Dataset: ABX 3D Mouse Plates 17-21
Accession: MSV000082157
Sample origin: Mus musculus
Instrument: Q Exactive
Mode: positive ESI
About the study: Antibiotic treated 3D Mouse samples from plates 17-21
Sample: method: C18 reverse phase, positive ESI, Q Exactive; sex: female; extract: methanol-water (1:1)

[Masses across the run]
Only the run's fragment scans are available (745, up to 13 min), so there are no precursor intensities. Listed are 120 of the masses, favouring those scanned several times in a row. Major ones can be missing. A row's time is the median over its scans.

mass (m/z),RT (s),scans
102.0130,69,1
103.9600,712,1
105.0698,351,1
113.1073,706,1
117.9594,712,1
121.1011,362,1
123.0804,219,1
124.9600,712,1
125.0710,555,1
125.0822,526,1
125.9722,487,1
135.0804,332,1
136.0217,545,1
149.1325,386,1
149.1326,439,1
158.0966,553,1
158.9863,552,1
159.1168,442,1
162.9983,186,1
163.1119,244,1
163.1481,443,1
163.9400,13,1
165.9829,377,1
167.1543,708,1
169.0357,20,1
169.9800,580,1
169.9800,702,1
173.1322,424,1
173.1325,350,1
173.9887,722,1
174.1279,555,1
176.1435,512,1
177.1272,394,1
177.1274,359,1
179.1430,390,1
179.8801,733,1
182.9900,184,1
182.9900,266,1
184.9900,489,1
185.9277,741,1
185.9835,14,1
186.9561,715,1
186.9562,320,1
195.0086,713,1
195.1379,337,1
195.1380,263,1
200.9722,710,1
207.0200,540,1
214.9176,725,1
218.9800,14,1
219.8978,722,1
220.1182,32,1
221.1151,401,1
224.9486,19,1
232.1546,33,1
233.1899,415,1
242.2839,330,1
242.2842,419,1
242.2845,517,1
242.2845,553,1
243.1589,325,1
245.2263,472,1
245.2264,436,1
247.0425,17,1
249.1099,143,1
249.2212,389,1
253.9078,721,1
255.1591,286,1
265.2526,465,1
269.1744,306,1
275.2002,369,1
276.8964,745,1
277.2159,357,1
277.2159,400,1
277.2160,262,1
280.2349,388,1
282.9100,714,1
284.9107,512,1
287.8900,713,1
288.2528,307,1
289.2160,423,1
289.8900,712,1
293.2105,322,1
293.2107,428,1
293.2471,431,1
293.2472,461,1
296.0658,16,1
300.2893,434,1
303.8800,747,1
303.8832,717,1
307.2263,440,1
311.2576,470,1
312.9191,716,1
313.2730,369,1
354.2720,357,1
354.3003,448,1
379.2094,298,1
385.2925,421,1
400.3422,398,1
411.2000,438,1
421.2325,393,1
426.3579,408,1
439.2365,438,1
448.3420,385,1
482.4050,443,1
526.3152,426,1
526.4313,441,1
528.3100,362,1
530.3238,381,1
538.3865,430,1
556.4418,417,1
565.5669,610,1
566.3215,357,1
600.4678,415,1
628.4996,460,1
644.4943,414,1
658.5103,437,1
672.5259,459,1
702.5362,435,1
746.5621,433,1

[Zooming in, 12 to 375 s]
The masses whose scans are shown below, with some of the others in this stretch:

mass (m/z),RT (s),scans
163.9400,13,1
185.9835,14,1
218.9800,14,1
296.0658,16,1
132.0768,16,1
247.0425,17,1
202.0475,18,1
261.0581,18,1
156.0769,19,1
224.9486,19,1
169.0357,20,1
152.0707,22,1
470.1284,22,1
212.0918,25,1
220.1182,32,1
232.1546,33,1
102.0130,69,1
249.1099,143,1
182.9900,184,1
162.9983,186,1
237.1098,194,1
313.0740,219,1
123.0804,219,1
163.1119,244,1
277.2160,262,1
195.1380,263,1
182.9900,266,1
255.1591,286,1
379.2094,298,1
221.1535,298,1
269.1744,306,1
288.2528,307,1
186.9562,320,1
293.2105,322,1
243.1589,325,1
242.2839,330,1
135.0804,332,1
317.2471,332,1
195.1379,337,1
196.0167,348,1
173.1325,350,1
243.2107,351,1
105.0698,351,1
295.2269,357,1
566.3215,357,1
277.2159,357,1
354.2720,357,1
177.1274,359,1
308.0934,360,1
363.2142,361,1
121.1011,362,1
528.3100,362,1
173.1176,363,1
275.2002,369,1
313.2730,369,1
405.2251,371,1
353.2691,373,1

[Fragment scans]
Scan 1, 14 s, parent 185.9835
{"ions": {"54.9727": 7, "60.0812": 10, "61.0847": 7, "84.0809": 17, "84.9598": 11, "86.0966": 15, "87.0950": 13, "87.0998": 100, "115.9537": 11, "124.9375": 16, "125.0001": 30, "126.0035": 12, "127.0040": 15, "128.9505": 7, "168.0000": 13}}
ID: Reads as inorganic or metal-containing ion. This scan alone may not settle the call. Confidence 0.78.

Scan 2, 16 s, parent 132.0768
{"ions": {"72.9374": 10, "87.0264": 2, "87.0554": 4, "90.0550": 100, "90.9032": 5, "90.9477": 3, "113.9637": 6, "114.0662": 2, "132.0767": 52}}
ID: [M+H]+ of C4H9N3O2, probably Creatine, CN(CC(=O)O)C(=N)N. Confidence 0.81. Class: Carboxylic acids and derivatives. This scan alone may not settle the call.
Structure candidates for C4H9N3O2 [M+H]+, most likely first: Creatine, CN(CC(=O)O)C(=N)N (0.81); none of these (0.19)
Peak formulas, by exact mass: 90.0550 C3H8NO2+ (CH2N2 lost); 132.0767 C4H10N3O2+ (precursor)

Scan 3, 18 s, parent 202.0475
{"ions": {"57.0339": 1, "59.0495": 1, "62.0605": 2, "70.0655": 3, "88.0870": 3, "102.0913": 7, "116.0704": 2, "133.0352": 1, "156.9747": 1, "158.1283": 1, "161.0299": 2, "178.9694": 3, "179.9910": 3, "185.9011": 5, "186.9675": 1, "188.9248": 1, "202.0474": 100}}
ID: Best ion formula, uncertain: C9H9NNaO3+. Another ion of the same compound would help confirm this.

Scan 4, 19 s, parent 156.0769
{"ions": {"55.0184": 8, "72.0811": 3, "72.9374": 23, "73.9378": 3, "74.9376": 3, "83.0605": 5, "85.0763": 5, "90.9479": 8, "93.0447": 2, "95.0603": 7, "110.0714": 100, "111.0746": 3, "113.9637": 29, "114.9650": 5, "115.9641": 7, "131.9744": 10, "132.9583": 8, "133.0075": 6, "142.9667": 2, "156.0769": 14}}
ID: [M+H]+ of C6H9N3O2, probably histidine, NC(Cc1c[nH]cn1)C(=O)O. Confidence 0.89. Class: Carboxylic acids and derivatives.
Structure candidates for C6H9N3O2 [M+H]+, most likely first: histidine, NC(Cc1c[nH]cn1)C(=O)O (0.89); none of these (0.11)
Peak formulas, by exact mass: 55.0184 C3H3O+ (C3H7N3O lost); 83.0605 C4H7N2+ (C2H3NO2 lost); 85.0763 C4H9N2+ (C2HNO2 lost); 95.0603 C5H7N2+ (CH3NO2 lost); 110.0714 C5H8N3+ histidine immonium; 156.0769 C6H10N3O2+ (precursor)

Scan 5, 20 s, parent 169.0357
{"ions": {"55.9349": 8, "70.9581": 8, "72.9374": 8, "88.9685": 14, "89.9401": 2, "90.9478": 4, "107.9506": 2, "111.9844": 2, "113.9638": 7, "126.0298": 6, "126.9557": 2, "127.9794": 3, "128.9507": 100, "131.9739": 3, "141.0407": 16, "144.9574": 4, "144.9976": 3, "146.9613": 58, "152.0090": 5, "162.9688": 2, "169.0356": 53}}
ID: Composition C5H5N4O3+; not identified further. This scan alone may not settle the call. Some main peaks are unassigned, so the spectrum may be mixed.

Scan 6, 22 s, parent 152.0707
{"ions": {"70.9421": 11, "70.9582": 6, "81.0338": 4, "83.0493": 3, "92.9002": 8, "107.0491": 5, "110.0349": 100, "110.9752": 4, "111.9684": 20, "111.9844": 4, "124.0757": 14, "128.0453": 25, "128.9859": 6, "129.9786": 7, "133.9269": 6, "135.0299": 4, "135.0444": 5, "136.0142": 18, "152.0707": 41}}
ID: Composition C8H10NO2+; not identified further. This scan alone may not settle the call.

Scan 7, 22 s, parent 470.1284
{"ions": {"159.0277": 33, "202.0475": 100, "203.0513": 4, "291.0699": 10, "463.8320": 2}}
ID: Best ion formula, uncertain: C19H21N5NaO8+. Confidence 0.52.
Peak formulas, by exact mass: 159.0277 C5H4N4NaO+; 202.0475 C9H9NNaO3+; 291.0699 C10H12N4NaO5+ (C9H9NO3 lost)

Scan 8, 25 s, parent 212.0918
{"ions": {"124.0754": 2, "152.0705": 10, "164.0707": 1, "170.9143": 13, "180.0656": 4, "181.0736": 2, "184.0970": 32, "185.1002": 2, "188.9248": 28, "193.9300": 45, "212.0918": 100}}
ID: Best ion formula, uncertain: C10H14NO4+. The call may need more than this one scan.

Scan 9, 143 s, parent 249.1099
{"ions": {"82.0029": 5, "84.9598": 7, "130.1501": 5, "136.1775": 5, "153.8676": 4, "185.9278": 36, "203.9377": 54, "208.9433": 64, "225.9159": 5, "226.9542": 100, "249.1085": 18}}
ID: Reads as inorganic or metal-containing ion. Confidence 0.80.

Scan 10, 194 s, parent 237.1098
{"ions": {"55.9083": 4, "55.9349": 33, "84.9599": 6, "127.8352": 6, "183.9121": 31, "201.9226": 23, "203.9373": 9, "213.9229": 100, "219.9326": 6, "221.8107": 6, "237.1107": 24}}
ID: Reads as inorganic or metal-containing ion. Confidence 0.80.

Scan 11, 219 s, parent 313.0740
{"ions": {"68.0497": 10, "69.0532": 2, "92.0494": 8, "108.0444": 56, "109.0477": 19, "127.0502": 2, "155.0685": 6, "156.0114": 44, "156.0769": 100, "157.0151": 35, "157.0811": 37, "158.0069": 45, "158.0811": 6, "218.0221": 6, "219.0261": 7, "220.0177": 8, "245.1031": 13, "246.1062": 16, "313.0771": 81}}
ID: Low-mass fragments fit 156.0769 C6H10N3O2+, 108.0444 C6H6NO+, 92.0494 C6H6N+, 68.0497 C4H6N+.

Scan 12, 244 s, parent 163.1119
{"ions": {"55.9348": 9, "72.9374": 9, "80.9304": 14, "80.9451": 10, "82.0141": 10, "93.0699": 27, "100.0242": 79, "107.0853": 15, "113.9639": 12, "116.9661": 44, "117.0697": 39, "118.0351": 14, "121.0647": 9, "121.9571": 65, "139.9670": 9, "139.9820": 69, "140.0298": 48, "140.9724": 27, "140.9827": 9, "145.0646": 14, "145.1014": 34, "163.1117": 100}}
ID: Composition C11H15O+; not identified further. This scan alone may not settle the call. Some main peaks are unassigned, so the spectrum may be mixed.

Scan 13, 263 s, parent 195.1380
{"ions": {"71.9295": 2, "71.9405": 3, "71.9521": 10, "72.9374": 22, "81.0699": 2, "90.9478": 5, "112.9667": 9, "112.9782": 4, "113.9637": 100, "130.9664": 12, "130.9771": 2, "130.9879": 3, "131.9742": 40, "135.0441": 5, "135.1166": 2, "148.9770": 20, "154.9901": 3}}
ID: C12H19O2+; most likely C12H18O2 as [M+H]+. No structure assigned. Some main peaks are unassigned, so the spectrum may be mixed.

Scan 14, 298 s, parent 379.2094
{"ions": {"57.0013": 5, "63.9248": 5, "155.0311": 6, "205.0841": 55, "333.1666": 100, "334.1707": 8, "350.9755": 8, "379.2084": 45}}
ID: C19H32NaO6+; most likely C19H32O6 as [M+Na]+. No structure assigned. Confidence 0.74.
Peak formulas, by exact mass: 155.0311 C5H8NaO4+; 205.0841 C10H14NaO3+ (C9H18O3 lost); 333.1666 C17H26NaO5+ (C2H6O lost); 379.2084 C19H32NaO6+ (precursor)

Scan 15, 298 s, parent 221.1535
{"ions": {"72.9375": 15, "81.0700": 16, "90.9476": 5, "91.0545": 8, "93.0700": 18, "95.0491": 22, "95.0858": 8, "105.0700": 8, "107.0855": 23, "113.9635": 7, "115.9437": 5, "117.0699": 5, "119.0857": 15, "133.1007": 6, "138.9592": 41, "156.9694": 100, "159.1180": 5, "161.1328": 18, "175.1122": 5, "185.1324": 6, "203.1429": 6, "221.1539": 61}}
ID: C14H21O2+; most likely C14H20O2 as [M+H]+. No structure assigned.

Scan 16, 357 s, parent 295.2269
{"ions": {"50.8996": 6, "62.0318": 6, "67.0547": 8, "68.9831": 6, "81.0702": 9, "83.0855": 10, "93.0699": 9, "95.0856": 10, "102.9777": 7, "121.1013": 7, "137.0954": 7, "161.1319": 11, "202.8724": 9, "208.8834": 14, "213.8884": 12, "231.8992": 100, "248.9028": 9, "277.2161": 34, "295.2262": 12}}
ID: Composition C18H31O3+; not identified further. Some main peaks are unassigned, so the spectrum may be mixed.

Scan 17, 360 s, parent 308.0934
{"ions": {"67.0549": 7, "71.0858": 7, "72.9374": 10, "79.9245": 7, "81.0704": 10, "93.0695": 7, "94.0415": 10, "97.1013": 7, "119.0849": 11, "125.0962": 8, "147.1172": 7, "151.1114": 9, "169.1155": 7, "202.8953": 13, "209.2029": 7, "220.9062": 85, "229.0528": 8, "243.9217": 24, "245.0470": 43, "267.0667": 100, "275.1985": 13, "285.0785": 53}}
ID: Low-mass fragments fit 125.0962 C8H13O+, 119.0849 C9H11+, 97.1013 C7H13+, 93.0695 C7H9+, 81.0704 C6H9+, 71.0858 C5H11+, 67.0549 C5H7+.

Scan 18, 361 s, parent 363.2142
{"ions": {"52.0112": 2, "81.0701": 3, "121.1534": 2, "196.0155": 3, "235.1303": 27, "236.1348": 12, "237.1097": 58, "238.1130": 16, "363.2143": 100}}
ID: C19H32NaO5+; most likely C19H32O5 as [M+Na]+. No structure assigned. Confidence 0.84.
Peak formulas, by exact mass: 81.0701 C6H9+; 235.1303 C12H20NaO3+ (C7H12O2 lost); 237.1097 C11H18NaO4+ (C8H14O lost); 363.2143 C19H32NaO5+ (precursor)

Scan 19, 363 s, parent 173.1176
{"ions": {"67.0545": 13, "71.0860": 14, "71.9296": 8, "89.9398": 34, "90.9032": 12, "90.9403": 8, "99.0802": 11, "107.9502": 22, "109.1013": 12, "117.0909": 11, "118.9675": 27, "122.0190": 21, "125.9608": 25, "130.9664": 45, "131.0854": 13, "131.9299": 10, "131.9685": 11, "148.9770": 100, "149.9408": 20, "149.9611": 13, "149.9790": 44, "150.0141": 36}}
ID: Best ion formula, uncertain: C9H17O3+. This scan alone may not settle the call. Some main peaks are unassigned, so the spectrum may be mixed.

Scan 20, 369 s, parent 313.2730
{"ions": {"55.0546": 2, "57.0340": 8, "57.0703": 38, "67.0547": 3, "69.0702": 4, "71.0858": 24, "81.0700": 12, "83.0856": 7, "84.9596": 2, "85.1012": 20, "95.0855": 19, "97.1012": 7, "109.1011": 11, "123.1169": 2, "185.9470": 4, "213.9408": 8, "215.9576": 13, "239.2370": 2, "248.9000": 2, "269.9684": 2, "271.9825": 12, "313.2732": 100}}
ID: Likely the lipid MG 16:0 (C19H38O4, [M+H-H2O]+). Confidence 0.81.
Peak formulas, by exact mass: 55.0546 C4H7+; 57.0340 C3H5O+; 57.0703 C4H9+; 67.0547 C5H7+; 69.0702 C5H9+; 71.0858 C5H11+; 81.0700 C6H9+; 83.0856 C6H11+; 85.1012 C6H13+; 95.0855 C7H11+; 97.1012 C7H13+; 109.1011 C8H13+; 123.1169 C9H15+ (C10H22O3 lost); 239.2370 C16H31O+ (C3H6O2 lost); 313.2732 C19H37O3+ (precursor)

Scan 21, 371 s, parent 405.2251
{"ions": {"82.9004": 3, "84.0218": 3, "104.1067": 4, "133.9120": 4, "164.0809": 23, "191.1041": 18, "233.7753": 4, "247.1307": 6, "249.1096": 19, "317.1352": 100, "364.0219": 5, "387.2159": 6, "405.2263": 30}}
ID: Best ion formula, uncertain: C21H34NaO6+. Confidence 0.69.
Peak formulas, by exact mass: 191.1041 C10H16NaO2+; 247.1307 C13H20NaO3+ (C8H14O3 lost); 249.1096 C12H18NaO4+ (C9H16O2 lost); 317.1352 C16H22NaO5+ (C5H12O lost); 387.2159 C21H32NaO5+ (H2O lost); 405.2263 C21H34NaO6+ (precursor)

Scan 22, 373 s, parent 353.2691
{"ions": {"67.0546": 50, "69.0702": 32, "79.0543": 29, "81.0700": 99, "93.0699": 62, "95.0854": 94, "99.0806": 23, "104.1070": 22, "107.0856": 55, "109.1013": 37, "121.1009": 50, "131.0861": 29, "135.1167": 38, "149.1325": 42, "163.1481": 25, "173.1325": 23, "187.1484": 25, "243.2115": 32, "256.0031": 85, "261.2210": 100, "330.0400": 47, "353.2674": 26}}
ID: Tentatively the lipid MG 18:3 (C21H36O4, [M+H]+). Confidence 0.56.
Peak formulas, by exact mass: 67.0546 C5H7+; 69.0702 C5H9+; 79.0543 C6H7+; 81.0700 C6H9+; 93.0699 C7H9+; 95.0854 C7H11+; 99.0806 C6H11O+; 107.0856 C8H11+; 109.1013 C8H13+; 121.1009 C9H13+; 131.0861 C10H11+; 135.1167 C10H15+; 149.1325 C11H17+; 163.1481 C12H19+ (C9H18O4 lost); 173.1325 C13H17+; 187.1484 C14H19+; 243.2115 C18H27+; 261.2210 C18H29O+ (C3H8O3 lost); 353.2674 C21H37O4+ (precursor)

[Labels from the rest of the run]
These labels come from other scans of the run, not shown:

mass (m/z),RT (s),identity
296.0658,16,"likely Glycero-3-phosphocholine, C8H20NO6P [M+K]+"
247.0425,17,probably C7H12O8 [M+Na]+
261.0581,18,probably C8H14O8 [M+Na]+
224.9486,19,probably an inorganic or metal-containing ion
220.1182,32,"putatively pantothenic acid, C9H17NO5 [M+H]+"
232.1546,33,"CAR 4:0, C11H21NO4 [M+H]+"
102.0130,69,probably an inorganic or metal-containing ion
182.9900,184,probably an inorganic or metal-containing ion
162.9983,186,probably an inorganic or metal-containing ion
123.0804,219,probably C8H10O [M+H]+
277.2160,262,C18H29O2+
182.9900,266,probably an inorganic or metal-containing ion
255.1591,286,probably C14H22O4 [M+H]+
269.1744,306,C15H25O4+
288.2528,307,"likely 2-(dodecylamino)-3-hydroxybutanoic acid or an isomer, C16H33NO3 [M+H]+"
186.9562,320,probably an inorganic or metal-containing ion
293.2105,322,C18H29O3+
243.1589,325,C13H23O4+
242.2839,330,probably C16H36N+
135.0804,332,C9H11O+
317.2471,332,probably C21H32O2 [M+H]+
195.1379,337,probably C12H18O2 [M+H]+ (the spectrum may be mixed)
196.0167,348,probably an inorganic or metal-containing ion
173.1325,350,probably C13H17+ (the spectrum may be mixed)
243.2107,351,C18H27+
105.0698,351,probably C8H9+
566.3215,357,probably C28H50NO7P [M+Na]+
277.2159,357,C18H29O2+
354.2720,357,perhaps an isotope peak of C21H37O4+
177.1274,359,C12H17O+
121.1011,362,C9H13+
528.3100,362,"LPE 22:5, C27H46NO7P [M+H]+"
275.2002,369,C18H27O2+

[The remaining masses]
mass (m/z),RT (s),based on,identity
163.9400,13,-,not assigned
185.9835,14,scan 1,probably an inorganic or metal-containing ion
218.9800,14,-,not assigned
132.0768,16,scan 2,"likely Creatine, C4H9N3O2 [M+H]+"
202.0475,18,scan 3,tentatively C9H9NNaO3+
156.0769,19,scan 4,"likely histidine, C6H9N3O2 [M+H]+"
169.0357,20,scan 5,probably C5H5N4O3+ (the spectrum may be mixed)
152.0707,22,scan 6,probably C8H10NO2+
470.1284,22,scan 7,tentatively C19H21N5NaO8+
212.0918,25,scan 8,tentatively C10H14NO4+
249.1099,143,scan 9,probably an inorganic or metal-containing ion
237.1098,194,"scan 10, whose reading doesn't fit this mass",not assigned
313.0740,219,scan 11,not assigned
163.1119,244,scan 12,probably C11H15O+ (the spectrum may be mixed)
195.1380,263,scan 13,probably C12H18O2 [M+H]+ (the spectrum may be mixed)
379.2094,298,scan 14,probably C19H32O6 [M+Na]+
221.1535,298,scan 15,probably C14H20O2 [M+H]+
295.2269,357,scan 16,probably C18H31O3+ (the spectrum may be mixed)
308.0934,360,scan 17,not assigned
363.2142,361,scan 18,probably C19H32O5 [M+Na]+
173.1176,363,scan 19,tentatively C9H17O3+ (the spectrum may be mixed)
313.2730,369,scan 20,"likely MG 16:0, C19H38O4 [M+H-H2O]+"
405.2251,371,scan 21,tentatively C21H34NaO6+
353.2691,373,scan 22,"tentatively MG 18:3, C21H36O4 [M+H]+"